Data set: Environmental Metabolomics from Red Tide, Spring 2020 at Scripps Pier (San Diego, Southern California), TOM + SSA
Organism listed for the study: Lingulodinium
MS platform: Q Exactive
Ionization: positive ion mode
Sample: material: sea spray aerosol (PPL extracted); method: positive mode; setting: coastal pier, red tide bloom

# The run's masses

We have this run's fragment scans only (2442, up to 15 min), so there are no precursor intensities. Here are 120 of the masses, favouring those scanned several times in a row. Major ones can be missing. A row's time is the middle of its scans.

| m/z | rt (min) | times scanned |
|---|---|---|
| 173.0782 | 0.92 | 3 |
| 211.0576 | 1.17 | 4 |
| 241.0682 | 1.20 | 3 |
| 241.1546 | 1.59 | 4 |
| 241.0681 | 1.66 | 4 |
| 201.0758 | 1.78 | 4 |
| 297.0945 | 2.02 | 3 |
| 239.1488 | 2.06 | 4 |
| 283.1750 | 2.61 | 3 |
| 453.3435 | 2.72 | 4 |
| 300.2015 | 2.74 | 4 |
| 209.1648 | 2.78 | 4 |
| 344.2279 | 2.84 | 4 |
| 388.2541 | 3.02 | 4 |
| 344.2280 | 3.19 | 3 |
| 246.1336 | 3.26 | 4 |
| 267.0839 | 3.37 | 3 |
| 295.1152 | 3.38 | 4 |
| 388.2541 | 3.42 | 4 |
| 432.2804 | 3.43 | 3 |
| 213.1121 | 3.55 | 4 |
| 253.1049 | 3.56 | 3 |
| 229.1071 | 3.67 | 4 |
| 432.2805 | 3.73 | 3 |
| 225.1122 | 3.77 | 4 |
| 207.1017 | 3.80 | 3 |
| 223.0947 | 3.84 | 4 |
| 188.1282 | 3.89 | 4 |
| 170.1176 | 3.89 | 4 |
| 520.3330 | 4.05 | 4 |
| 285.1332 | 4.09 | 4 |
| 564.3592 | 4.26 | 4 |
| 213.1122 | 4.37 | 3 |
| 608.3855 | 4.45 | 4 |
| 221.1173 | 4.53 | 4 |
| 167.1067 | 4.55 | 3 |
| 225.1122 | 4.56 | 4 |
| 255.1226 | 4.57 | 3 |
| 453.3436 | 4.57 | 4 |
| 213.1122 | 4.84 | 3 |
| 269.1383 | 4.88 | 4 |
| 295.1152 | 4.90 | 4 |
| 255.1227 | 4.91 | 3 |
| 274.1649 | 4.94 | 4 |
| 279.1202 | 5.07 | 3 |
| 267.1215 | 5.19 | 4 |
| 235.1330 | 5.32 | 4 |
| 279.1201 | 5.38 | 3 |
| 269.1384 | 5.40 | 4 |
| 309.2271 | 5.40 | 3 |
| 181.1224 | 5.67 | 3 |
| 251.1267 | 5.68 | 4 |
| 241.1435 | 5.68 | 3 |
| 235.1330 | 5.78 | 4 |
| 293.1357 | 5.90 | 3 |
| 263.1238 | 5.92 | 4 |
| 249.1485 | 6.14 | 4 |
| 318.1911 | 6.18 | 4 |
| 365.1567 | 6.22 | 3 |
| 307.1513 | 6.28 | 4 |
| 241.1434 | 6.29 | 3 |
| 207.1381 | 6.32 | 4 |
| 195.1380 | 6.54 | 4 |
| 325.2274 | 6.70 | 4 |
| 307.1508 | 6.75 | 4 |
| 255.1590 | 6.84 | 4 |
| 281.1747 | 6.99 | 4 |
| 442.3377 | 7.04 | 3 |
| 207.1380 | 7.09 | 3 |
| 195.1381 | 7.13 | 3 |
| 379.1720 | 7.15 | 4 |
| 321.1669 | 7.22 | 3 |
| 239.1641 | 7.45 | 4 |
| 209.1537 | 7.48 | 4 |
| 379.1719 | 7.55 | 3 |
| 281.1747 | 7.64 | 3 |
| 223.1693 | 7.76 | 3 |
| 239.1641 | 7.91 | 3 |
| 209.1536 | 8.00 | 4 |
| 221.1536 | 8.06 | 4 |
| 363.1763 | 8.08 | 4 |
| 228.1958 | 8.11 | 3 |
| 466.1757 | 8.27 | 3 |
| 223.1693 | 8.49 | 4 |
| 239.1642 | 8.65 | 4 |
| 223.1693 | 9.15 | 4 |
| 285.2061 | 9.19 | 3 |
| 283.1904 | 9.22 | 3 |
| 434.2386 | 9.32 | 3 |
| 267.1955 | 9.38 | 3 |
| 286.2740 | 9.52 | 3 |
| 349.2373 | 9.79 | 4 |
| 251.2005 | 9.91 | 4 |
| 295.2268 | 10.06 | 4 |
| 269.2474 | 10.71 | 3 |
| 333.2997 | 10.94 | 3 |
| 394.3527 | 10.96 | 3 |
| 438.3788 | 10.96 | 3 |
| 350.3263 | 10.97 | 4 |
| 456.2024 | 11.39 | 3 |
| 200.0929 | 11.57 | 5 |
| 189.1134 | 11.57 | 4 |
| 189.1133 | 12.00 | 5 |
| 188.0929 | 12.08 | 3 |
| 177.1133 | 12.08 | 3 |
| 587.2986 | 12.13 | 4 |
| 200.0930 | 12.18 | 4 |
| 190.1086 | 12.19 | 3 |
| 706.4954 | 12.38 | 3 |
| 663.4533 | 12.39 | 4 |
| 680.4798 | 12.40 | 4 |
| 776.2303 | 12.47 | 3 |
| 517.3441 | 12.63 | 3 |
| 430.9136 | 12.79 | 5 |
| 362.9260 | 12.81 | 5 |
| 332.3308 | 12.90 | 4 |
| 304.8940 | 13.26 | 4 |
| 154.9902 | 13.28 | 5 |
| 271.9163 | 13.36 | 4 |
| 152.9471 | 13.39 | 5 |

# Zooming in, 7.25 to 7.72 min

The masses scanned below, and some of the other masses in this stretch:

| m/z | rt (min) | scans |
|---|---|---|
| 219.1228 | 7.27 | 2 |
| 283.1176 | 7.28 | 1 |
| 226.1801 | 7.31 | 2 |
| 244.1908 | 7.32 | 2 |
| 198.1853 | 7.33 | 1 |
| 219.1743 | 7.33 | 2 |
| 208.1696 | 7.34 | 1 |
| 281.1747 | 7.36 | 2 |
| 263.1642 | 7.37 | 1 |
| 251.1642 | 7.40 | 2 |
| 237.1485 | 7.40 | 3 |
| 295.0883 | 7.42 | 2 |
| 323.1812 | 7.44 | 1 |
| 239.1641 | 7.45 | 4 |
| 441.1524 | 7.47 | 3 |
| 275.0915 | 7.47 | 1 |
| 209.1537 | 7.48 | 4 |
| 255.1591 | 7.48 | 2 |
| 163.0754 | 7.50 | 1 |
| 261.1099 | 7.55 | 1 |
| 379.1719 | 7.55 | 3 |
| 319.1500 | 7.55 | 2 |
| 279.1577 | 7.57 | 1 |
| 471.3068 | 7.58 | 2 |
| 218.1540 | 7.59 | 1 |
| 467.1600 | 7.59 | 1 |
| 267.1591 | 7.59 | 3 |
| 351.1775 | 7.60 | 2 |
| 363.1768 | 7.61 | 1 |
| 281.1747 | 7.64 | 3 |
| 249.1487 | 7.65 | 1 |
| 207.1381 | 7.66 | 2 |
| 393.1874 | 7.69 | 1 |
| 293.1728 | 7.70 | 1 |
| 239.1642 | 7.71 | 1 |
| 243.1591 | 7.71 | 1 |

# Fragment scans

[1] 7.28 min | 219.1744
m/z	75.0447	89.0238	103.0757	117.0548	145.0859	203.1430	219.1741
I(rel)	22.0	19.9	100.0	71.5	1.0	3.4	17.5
Composition C15H23O+; not identified further. This scan alone may not settle the call. Much of the strong signal is not assigned to this ion.

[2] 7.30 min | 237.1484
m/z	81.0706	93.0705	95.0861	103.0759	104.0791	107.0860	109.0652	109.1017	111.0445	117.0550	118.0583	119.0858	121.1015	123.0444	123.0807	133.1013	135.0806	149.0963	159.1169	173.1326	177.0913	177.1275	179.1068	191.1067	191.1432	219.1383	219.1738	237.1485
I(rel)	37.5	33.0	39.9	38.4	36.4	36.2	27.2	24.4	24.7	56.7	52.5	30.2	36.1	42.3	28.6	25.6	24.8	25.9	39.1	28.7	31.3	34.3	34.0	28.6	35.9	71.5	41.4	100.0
Likely formula C14H20O3 ([M+H]+, ion C14H21O3+).
Peak assignments: 81.0706 = C6H9+ (C8H12O3 lost) | 93.0705 = C7H9+ (C7H12O3 lost) | 95.0861 = C7H11+ (C7H10O3 lost) | 103.0759 = C5H11O2+ (C9H10O lost) | 107.0860 = C8H11+ (C6H10O3 lost) | 109.0652 = C7H9O+ (C7H12O2 lost) | 109.1017 = C8H13+ (C6H8O3 lost) | 111.0445 = C6H7O2+ (C8H14O lost) | 117.0550 = C5H9O3+ (C9H12 lost) | 119.0858 = C9H11+ (C5H10O3 lost) | 123.0444 = C7H7O2+ (C7H14O lost) | 133.1013 = C10H13+ (C4H8O3 lost) | 149.0963 = C10H13O+ (C4H8O2 lost) | 159.1169 = C12H15+ (C2H6O3 lost) | 173.1326 = C13H17+ (CH2O2 + H2O lost) | 177.0913 = C11H13O2+ (C3H8O lost) | 177.1275 = C12H17O+ (C2H4O2 lost) | 179.1068 = C11H15O2+ (C3H6O lost) | 191.1067 = C12H15O2+ (C2H6O lost) | 191.1432 = C13H19O+ (CH2O2 lost) | 219.1383 = C14H19O2+ (H2O lost) | 237.1485 = C14H21O3+ (precursor)

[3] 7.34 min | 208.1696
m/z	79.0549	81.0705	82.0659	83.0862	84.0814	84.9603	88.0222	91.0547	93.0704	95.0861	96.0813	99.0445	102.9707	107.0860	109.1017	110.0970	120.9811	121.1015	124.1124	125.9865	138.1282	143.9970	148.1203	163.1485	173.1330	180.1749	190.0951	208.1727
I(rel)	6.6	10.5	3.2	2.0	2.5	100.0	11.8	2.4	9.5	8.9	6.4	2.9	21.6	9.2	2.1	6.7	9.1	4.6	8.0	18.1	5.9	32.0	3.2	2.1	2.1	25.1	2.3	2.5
Tentative composition C13H22NO+. Much of the strong signal is not assigned to this ion.

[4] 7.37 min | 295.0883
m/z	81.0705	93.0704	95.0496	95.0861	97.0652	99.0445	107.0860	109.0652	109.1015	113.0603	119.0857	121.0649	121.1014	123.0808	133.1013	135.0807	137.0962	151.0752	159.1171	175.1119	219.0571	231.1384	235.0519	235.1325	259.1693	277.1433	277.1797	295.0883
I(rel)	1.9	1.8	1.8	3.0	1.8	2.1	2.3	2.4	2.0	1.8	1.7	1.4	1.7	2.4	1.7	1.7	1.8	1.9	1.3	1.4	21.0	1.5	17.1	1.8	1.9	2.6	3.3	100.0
Tentative composition C18H16O2P+.

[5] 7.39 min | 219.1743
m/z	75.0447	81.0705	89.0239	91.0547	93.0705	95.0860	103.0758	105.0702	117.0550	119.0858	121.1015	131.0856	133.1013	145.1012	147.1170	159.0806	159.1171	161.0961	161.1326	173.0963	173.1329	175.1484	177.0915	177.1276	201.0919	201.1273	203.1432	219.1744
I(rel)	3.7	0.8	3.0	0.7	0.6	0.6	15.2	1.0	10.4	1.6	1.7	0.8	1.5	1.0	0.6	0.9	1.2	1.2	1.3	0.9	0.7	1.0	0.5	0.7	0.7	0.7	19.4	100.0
Composition C15H23O+; not identified further. This scan alone may not settle the call.

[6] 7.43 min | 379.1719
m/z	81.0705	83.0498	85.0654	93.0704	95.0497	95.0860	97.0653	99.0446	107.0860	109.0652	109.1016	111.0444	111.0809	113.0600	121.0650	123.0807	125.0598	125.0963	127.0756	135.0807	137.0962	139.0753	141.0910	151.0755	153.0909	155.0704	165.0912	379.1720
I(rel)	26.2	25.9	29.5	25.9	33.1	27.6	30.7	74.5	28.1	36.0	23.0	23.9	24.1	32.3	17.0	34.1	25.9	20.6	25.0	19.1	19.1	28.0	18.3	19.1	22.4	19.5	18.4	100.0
Tentative composition C18H28NaO7+. Another ion of the same compound would help confirm this.
Peak assignments: 81.0705 = C6H9+ | 83.0498 = C5H7O+ | 85.0654 = C5H9O+ | 93.0704 = C7H9+ | 95.0497 = C6H7O+ | 95.0860 = C7H11+ | 97.0653 = C6H9O+ | 99.0446 = C5H7O2+ | 107.0860 = C8H11+ | 109.0652 = C7H9O+ | 109.1016 = C8H13+ | 111.0444 = C6H7O2+ | 111.0809 = C7H11O+ | 113.0600 = C6H9O2+ | 121.0650 = C8H9O+ | 125.0598 = C7H9O2+ | 125.0963 = C8H13O+ | 127.0756 = C7H11O2+ | 137.0962 = C9H13O+ | 139.0753 = C8H11O2+ | 141.0910 = C8H13O2+ | 151.0755 = C9H11O2+ | 153.0909 = C9H13O2+ | 155.0704 = C8H11O3+ | 165.0912 = C10H13O2+ | 379.1720 = C18H28NaO7+ (precursor)

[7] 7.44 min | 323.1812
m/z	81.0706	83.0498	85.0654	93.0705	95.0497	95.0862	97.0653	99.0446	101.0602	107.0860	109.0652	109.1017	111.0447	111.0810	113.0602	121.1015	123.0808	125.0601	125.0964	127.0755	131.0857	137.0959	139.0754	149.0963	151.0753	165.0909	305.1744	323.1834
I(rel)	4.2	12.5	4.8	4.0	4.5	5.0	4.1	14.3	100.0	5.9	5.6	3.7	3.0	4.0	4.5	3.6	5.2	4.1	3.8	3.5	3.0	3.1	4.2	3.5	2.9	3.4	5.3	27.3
Small ions: 109.0652 C7H9O+, 107.0860 C8H11+, 101.0602 C5H9O2+, 99.0446 C5H7O2+, 83.0498 C5H7O+.

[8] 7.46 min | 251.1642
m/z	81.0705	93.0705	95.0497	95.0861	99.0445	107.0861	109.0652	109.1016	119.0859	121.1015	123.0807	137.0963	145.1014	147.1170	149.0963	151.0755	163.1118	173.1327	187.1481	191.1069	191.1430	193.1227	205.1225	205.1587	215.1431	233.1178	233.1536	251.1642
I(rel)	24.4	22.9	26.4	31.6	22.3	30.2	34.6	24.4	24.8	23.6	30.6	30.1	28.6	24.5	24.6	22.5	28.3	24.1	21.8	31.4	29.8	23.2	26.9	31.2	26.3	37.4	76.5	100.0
Likely formula C15H22O3 ([M+H]+, ion C15H23O3+).
Peak assignments: 81.0705 = C6H9+ (C9H14O3 lost) | 93.0705 = C7H9+ (C8H14O3 lost) | 95.0497 = C6H7O+ (C9H16O2 lost) | 95.0861 = C7H11+ (C8H12O3 lost) | 99.0445 = C5H7O2+ (C10H16O lost) | 107.0861 = C8H11+ (C7H12O3 lost) | 109.0652 = C7H9O+ (C8H14O2 lost) | 109.1016 = C8H13+ (C7H10O3 lost) | 119.0859 = C9H11+ (C6H12O3 lost) | 137.0963 = C9H13O+ (C6H10O2 lost) | 145.1014 = C11H13+ (C4H10O3 lost) | 147.1170 = C11H15+ (C4H8O3 lost) | 149.0963 = C10H13O+ (C5H10O2 lost) | 151.0755 = C9H11O2+ (C6H12O lost) | 163.1118 = C11H15O+ (C4H8O2 lost) | 173.1327 = C13H17+ (C2H6O3 lost) | 187.1481 = C14H19+ (CH2O2 + H2O lost) | 191.1069 = C12H15O2+ (C3H8O lost) | 191.1430 = C13H19O+ (C2H4O2 lost) | 193.1227 = C12H17O2+ (C3H6O lost) | 205.1225 = C13H17O2+ (C2H6O lost) | 205.1587 = C14H21O+ (CH2O2 lost) | 215.1431 = C15H19O+ (2 H2O lost) | 233.1536 = C15H21O2+ (H2O lost) | 251.1642 = C15H23O3+ (precursor)

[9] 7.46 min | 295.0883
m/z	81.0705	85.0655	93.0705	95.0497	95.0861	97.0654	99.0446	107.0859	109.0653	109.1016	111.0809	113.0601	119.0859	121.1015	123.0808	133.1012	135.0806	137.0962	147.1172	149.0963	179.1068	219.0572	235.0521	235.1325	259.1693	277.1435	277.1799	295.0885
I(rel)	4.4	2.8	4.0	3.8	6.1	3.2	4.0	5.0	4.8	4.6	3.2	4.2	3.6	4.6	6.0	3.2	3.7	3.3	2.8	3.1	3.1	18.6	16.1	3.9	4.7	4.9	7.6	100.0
Tentative composition C18H16O2P+.

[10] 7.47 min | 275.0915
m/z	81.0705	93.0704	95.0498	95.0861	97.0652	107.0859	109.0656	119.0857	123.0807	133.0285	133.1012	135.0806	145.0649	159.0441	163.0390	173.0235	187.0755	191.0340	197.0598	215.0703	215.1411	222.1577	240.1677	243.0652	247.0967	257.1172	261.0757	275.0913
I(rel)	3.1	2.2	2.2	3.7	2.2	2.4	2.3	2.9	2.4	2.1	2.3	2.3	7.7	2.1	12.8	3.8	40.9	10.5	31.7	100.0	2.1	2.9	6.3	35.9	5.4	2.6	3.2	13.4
Composition C15H15O5+; not identified further.
Peak assignments: 145.0649 = C10H9O+ (C5H6O4 lost) | 163.0390 = C9H7O3+ (C6H8O2 lost) | 187.0755 = C12H11O2+ (C3H4O3 lost) | 191.0340 = C10H7O4+ (C5H8O lost) | 197.0598 = C13H9O2+ (C2H6O3 lost) | 215.0703 = C13H11O3+ (C2H4O2 lost) | 243.0652 = C14H11O4+ (CH4O lost) | 247.0967 = C14H15O4+ (CO lost) | 275.0913 = C15H15O5+ (precursor)

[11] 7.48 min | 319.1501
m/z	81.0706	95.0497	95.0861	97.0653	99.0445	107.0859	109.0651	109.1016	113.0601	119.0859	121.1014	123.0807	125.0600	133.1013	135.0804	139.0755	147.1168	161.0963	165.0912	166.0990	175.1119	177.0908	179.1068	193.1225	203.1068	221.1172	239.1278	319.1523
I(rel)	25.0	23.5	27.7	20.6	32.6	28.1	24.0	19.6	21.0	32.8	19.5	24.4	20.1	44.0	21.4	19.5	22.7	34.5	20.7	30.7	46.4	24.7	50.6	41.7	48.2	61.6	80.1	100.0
Tentative composition C16H24NaO5+.
Peak assignments: 81.0706 = C6H9+ | 95.0497 = C6H7O+ | 95.0861 = C7H11+ | 97.0653 = C6H9O+ | 99.0445 = C5H7O2+ | 107.0859 = C8H11+ | 109.0651 = C7H9O+ | 109.1016 = C8H13+ | 113.0601 = C6H9O2+ | 119.0859 = C9H11+ | 125.0600 = C7H9O2+ (C9H15NaO3 lost) | 133.1013 = C10H13+ (C6H11NaO5 lost) | 139.0755 = C8H11O2+ (C8H13NaO3 lost) | 147.1168 = C11H15+ (C5H9NaO5 lost) | 161.0963 = C11H13O+ (C5H11NaO4 lost) | 165.0912 = C10H13O2+ (C6H11NaO3 lost) | 166.0990 = C10H14O2+• | 175.1119 = C12H15O+ (C4H9NaO4 lost) | 177.0908 = C11H13O2+ (C5H11NaO3 lost) | 179.1068 = C11H15O2+ (C5H9NaO3 lost) | 193.1225 = C12H17O2+ (C4H7NaO3 lost) | 203.1068 = C13H15O2+ | 221.1172 = C13H17O3+ (C3H7NaO2 lost) | 239.1278 = C13H19O4+ (C3H5NaO lost) | 319.1523 = C16H24NaO5+ (precursor)

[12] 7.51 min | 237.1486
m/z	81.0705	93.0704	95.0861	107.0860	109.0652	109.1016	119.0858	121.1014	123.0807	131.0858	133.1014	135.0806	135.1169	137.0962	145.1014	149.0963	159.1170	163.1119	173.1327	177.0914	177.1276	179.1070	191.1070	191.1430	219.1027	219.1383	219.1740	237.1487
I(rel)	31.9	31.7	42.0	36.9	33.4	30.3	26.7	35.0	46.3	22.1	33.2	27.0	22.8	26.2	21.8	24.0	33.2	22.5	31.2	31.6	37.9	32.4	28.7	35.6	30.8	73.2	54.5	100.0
Likely formula C14H20O3 ([M+H]+, ion C14H21O3+).
Peak assignments: 81.0705 = C6H9+ (C8H12O3 lost) | 93.0704 = C7H9+ (C7H12O3 lost) | 95.0861 = C7H11+ (C7H10O3 lost) | 107.0860 = C8H11+ (C6H10O3 lost) | 109.0652 = C7H9O+ (C7H12O2 lost) | 109.1016 = C8H13+ (C6H8O3 lost) | 119.0858 = C9H11+ (C5H10O3 lost) | 131.0858 = C10H11+ (C4H10O3 lost) | 133.1014 = C10H13+ (C4H8O3 lost) | 135.1169 = C10H15+ (C4H6O3 lost) | 137.0962 = C9H13O+ (C5H8O2 lost) | 145.1014 = C11H13+ (C3H8O3 lost) | 149.0963 = C10H13O+ (C4H8O2 lost) | 159.1170 = C12H15+ (C2H6O3 lost) | 163.1119 = C11H15O+ (C3H6O2 lost) | 173.1327 = C13H17+ (CH2O2 + H2O lost) | 177.0914 = C11H13O2+ (C3H8O lost) | 177.1276 = C12H17O+ (C2H4O2 lost) | 179.1070 = C11H15O2+ (C3H6O lost) | 191.1070 = C12H15O2+ (C2H6O lost) | 191.1430 = C13H19O+ (CH2O2 lost) | 219.1383 = C14H19O2+ (H2O lost) | 237.1487 = C14H21O3+ (precursor)

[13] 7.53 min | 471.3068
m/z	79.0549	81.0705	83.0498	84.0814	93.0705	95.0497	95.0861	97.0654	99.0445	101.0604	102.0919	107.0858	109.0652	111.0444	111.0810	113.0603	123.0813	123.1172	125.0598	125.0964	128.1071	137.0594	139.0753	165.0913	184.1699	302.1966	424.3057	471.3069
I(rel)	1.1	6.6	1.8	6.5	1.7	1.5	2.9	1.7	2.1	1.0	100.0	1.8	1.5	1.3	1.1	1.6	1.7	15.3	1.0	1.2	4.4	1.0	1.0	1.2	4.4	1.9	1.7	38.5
Tentative composition C24H43N2O7+.
Peak assignments: 81.0705 = C6H9+ | 84.0814 = C5H10N+ | 102.0919 = C5H12NO+ | 123.1172 = C9H15+ | 128.1071 = C7H14NO+ | 184.1699 = C11H22NO+ | 471.3069 = C24H43N2O7+ (precursor)

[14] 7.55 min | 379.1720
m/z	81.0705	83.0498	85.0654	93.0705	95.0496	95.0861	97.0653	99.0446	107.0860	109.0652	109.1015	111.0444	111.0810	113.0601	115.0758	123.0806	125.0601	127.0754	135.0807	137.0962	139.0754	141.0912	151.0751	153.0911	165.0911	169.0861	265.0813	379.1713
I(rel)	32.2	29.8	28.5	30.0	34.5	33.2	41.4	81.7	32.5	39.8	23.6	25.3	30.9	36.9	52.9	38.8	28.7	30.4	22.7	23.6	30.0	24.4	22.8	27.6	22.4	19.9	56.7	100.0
Tentative formulas, best first: C16H31N2O4S2+ 0.27. Small ions: 141.0912 C8H13O2+, 137.0962 C9H13O+, 127.0754 C7H11O2+, 125.0601 C7H9O2+, 115.0758 C6H11O2+, 113.0601 C6H9O2+, 111.0810 C7H11O+, 111.0444 C6H7O2+, 109.1015 C8H13+, 109.0652 C7H9O+, 107.0860 C8H11+, 99.0446 C5H7O2+, 97.0653 C6H9O+, 95.0861 C7H11+, 95.0496 C6H7O+, 93.0705 C7H9+, 85.0654 C5H9O+, 83.0498 C5H7O+, 81.0705 C6H9+.

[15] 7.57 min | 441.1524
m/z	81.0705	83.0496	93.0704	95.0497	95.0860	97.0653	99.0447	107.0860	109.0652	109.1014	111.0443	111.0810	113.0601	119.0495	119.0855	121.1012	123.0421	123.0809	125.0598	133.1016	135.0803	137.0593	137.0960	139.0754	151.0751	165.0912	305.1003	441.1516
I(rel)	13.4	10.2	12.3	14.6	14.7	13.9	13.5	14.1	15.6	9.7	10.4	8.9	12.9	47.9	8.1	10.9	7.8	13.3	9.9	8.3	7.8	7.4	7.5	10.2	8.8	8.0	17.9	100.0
Likely formula C22H26O8 ([M+Na]+, ion C22H26NaO8+). Likely class: Benzene and substituted derivatives. This scan alone may not settle the call.
Peak assignments: 81.0705 = C6H9+ | 83.0496 = C5H7O+ | 93.0704 = C7H9+ | 95.0497 = C6H7O+ | 95.0860 = C7H11+ | 97.0653 = C6H9O+ | 99.0447 = C5H7O2+ | 107.0860 = C8H11+ | 109.0652 = C7H9O+ | 109.1014 = C8H13+ | 111.0443 = C6H7O2+ | 111.0810 = C7H11O+ | 113.0601 = C6H9O2+ | 119.0495 = C8H7O+ | 119.0855 = C9H11+ | 123.0421 = C5H8NaO2+ | 125.0598 = C7H9O2+ | 133.1016 = C10H13+ | 137.0593 = C8H9O2+ | 137.0960 = C9H13O+ | 139.0754 = C8H11O2+ | 151.0751 = C9H11O2+ | 165.0912 = C10H13O2+ | 305.1003 = C14H18NaO6+ (C8H8O2 lost) | 441.1516 = C22H26NaO8+ (precursor)

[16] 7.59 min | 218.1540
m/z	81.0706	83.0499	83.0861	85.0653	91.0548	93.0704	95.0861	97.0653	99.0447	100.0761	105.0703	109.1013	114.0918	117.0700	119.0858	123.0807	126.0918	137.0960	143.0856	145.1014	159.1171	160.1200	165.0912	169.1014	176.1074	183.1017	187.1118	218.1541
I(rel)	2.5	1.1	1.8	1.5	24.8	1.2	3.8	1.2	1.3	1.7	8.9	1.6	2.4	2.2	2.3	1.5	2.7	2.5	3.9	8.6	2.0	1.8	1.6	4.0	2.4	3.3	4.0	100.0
Composition C14H20NO+; not identified further.
Peak assignments: 81.0706 = C6H9+ (C8H11NO lost) | 83.0499 = C5H7O+ (C9H13N lost) | 83.0861 = C6H11+ (C8H9NO lost) | 85.0653 = C5H9O+ (C9H11N lost) | 91.0548 = C7H7+ (C7H13NO lost) | 93.0704 = C7H9+ (C7H11NO lost) | 95.0861 = C7H11+ (C7H9NO lost) | 97.0653 = C6H9O+ (C8H11N lost) | 100.0761 = C5H10NO+ (C9H10 lost) | 105.0703 = C8H9+ (C6H11NO lost) | 109.1013 = C8H13+ (C6H7NO lost) | 114.0918 = C6H12NO+ (C8H8 lost) | 117.0700 = C9H9+ (C5H11NO lost) | 119.0858 = C9H11+ (C5H9NO lost) | 126.0918 = C7H12NO+ (C7H8 lost) | 137.0960 = C9H13O+ (C5H7N lost) | 143.0856 = C11H11+ (C3H9NO lost) | 145.1014 = C11H13+ (C3H7NO lost) | 159.1171 = C12H15+ (C2H5NO lost) | 169.1014 = C13H13+ | 176.1074 = C11H14NO+ (C3H6 lost) | 187.1118 = C13H15O+ (CH5N lost) | 218.1541 = C14H20NO+ (precursor)

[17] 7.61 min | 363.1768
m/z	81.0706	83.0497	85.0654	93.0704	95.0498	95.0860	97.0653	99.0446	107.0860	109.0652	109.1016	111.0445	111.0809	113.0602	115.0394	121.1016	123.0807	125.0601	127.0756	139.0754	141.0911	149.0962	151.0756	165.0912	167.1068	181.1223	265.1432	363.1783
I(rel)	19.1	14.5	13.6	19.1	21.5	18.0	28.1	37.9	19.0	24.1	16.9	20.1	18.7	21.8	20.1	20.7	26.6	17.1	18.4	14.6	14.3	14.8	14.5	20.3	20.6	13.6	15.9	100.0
Tentative composition C18H28NaO6+. Another ion of the same compound would help confirm this.
Peak assignments: 81.0706 = C6H9+ | 83.0497 = C5H7O+ | 85.0654 = C5H9O+ | 93.0704 = C7H9+ | 95.0498 = C6H7O+ | 95.0860 = C7H11+ | 97.0653 = C6H9O+ | 99.0446 = C5H7O2+ | 107.0860 = C8H11+ | 109.0652 = C7H9O+ | 109.1016 = C8H13+ | 111.0445 = C6H7O2+ | 111.0809 = C7H11O+ | 113.0602 = C6H9O2+ | 115.0394 = C5H7O3+ | 125.0601 = C7H9O2+ | 127.0756 = C7H11O2+ | 139.0754 = C8H11O2+ | 141.0911 = C8H13O2+ | 149.0962 = C10H13O+ | 151.0756 = C9H11O2+ | 165.0912 = C10H13O2+ (C8H15NaO4 lost) | 167.1068 = C10H15O2+ (C8H13NaO4 lost) | 181.1223 = C11H17O2+ (C7H11NaO4 lost) | 265.1432 = C15H21O4+ (C3H7NaO2 lost) | 363.1783 = C18H28NaO6+ (precursor)

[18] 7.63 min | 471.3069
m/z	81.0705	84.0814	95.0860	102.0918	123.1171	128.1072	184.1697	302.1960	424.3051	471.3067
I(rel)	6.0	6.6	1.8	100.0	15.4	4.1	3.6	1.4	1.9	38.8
Tentative composition C24H43N2O7+.
Peak assignments: 81.0705 = C6H9+ | 84.0814 = C5H10N+ | 102.0918 = C5H12NO+ | 123.1171 = C9H15+ | 128.1072 = C7H14NO+ | 471.3067 = C24H43N2O7+ (precursor)

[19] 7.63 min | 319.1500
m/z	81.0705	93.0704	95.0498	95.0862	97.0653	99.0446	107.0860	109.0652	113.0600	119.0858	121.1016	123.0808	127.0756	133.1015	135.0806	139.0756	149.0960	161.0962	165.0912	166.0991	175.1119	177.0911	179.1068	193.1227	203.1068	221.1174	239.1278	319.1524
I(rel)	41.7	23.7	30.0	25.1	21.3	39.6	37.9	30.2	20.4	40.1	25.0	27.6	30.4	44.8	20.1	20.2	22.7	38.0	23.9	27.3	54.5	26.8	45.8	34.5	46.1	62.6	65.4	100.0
Tentative composition C16H24NaO5+.
Peak assignments: 81.0705 = C6H9+ | 93.0704 = C7H9+ | 95.0498 = C6H7O+ | 95.0862 = C7H11+ | 97.0653 = C6H9O+ | 99.0446 = C5H7O2+ | 107.0860 = C8H11+ | 109.0652 = C7H9O+ | 113.0600 = C6H9O2+ | 119.0858 = C9H11+ | 127.0756 = C7H11O2+ (C9H13NaO3 lost) | 133.1015 = C10H13+ (C6H11NaO5 lost) | 139.0756 = C8H11O2+ (C8H13NaO3 lost) | 149.0960 = C10H13O+ (C6H11NaO4 lost) | 161.0962 = C11H13O+ (C5H11NaO4 lost) | 165.0912 = C10H13O2+ (C6H11NaO3 lost) | 166.0991 = C10H14O2+• | 175.1119 = C12H15O+ (C4H9NaO4 lost) | 177.0911 = C11H13O2+ (C5H11NaO3 lost) | 179.1068 = C11H15O2+ (C5H9NaO3 lost) | 193.1227 = C12H17O2+ (C4H7NaO3 lost) | 203.1068 = C13H15O2+ | 221.1174 = C13H17O3+ (C3H7NaO2 lost) | 239.1278 = C13H19O4+ (C3H5NaO lost) | 319.1524 = C16H24NaO5+ (precursor)

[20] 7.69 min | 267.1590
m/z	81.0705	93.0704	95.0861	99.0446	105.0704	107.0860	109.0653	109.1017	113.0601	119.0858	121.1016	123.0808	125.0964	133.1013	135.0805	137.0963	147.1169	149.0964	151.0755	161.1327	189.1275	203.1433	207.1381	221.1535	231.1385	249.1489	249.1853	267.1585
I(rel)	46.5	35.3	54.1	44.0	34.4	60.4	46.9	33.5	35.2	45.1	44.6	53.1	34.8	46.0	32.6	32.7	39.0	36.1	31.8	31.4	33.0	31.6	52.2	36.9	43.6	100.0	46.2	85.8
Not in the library, but it fragments like Walleminone (C=C1CC(O)C(O)C(C)C(=O)CC2C1CC2(C)C) offset by +13.9793 = +O -H2. So [M+H]+ of C15H22O4. The link is tentative.
Peak assignments: 81.0705 = C6H9+ (C9H14O4 lost) | 93.0704 = C7H9+ (C8H14O4 lost) | 95.0861 = C7H11+ (C8H12O4 lost) | 99.0446 = C5H7O2+ (C10H16O2 lost) | 105.0704 = C8H9+ (C7H14O4 lost) | 107.0860 = C8H11+ (C7H12O4 lost) | 109.0653 = C7H9O+ (C8H14O3 lost) | 109.1017 = C8H13+ (C7H10O4 lost) | 119.0858 = C9H11+ (C6H12O4 lost) | 125.0964 = C8H13O+ (C7H10O3 lost) | 133.1013 = C10H13+ (C5H10O4 lost) | 137.0963 = C9H13O+ (C6H10O3 lost) | 147.1169 = C11H15+ (C4H8O4 lost) | 149.0964 = C10H13O+ (C5H10O3 lost) | 151.0755 = C9H11O2+ (C6H12O2 lost) | 161.1327 = C12H17+ (C3H6O4 lost) | 189.1275 = C13H17O+ (C2H6O3 lost) | 203.1433 = C14H19O+ (CH2O2 + H2O lost) | 231.1385 = C15H19O2+ (2 H2O lost) | 249.1489 = C15H21O3+ (H2O lost) | 267.1585 = C15H23O4+ (precursor)

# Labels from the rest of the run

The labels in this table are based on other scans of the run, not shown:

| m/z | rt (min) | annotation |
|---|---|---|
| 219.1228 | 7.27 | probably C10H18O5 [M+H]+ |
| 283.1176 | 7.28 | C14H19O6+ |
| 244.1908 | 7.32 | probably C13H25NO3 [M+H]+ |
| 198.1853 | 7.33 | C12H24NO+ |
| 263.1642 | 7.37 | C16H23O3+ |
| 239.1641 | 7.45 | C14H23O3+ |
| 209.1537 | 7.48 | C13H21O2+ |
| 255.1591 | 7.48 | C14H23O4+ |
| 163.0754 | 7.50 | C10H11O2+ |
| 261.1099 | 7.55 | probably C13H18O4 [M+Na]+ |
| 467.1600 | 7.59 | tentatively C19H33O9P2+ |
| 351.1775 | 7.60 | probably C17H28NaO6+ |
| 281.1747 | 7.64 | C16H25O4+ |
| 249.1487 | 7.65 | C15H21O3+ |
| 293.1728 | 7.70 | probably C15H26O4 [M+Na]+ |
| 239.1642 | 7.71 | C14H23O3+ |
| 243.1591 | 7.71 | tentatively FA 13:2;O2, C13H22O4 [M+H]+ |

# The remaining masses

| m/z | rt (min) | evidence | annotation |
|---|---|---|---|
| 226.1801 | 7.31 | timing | probably [M+H-H2O]+ of the molecule that gives 244.1908 (C13H25NO3) |
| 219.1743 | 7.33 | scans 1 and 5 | probably C15H23O+ (the spectrum may be mixed) |
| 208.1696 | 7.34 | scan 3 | tentatively C13H22NO+ (the spectrum may be mixed) |
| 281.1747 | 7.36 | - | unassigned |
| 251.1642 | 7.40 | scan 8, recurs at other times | probably C15H22O3 [M+H]+ (perhaps background, or a peak's tail) |
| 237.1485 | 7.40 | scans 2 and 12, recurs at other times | probably C14H20O3 [M+H]+ (perhaps background, or a peak's tail) |
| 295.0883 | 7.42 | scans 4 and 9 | tentatively C18H16O2P+ |
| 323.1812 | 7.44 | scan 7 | unassigned |
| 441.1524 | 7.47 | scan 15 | probably C22H26O8 [M+Na]+ |
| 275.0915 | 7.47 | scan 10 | C15H15O5+ |
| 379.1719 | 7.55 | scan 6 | tentatively C18H28NaO7+ |
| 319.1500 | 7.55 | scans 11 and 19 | tentatively C16H24NaO5+ |
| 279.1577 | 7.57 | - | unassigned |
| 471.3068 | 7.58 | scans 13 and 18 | tentatively C24H43N2O7+ |
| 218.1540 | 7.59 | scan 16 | C14H20NO+ |
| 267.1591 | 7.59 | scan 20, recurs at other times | probably C15H22O4 [M+H]+ (perhaps background, or a peak's tail) |
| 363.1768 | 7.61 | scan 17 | tentatively C18H28NaO6+ |
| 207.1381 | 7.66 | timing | probably [M+H-2H2O]+ of the molecule that gives 243.1591 (tentatively FA 13:2;O2) |
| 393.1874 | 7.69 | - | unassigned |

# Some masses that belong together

- At 7.32 min, 2 masses probably come from one molecule, C13H25NO3: 244.1908 [M+H]+ and 226.1801 [M+H-H2O]+.
- At 7.71 min, 2 masses probably come from one molecule, tentatively FA 13:2;O2 (C13H22O4): 243.1591 [M+H]+ and 207.1381 [M+H-2H2O]+.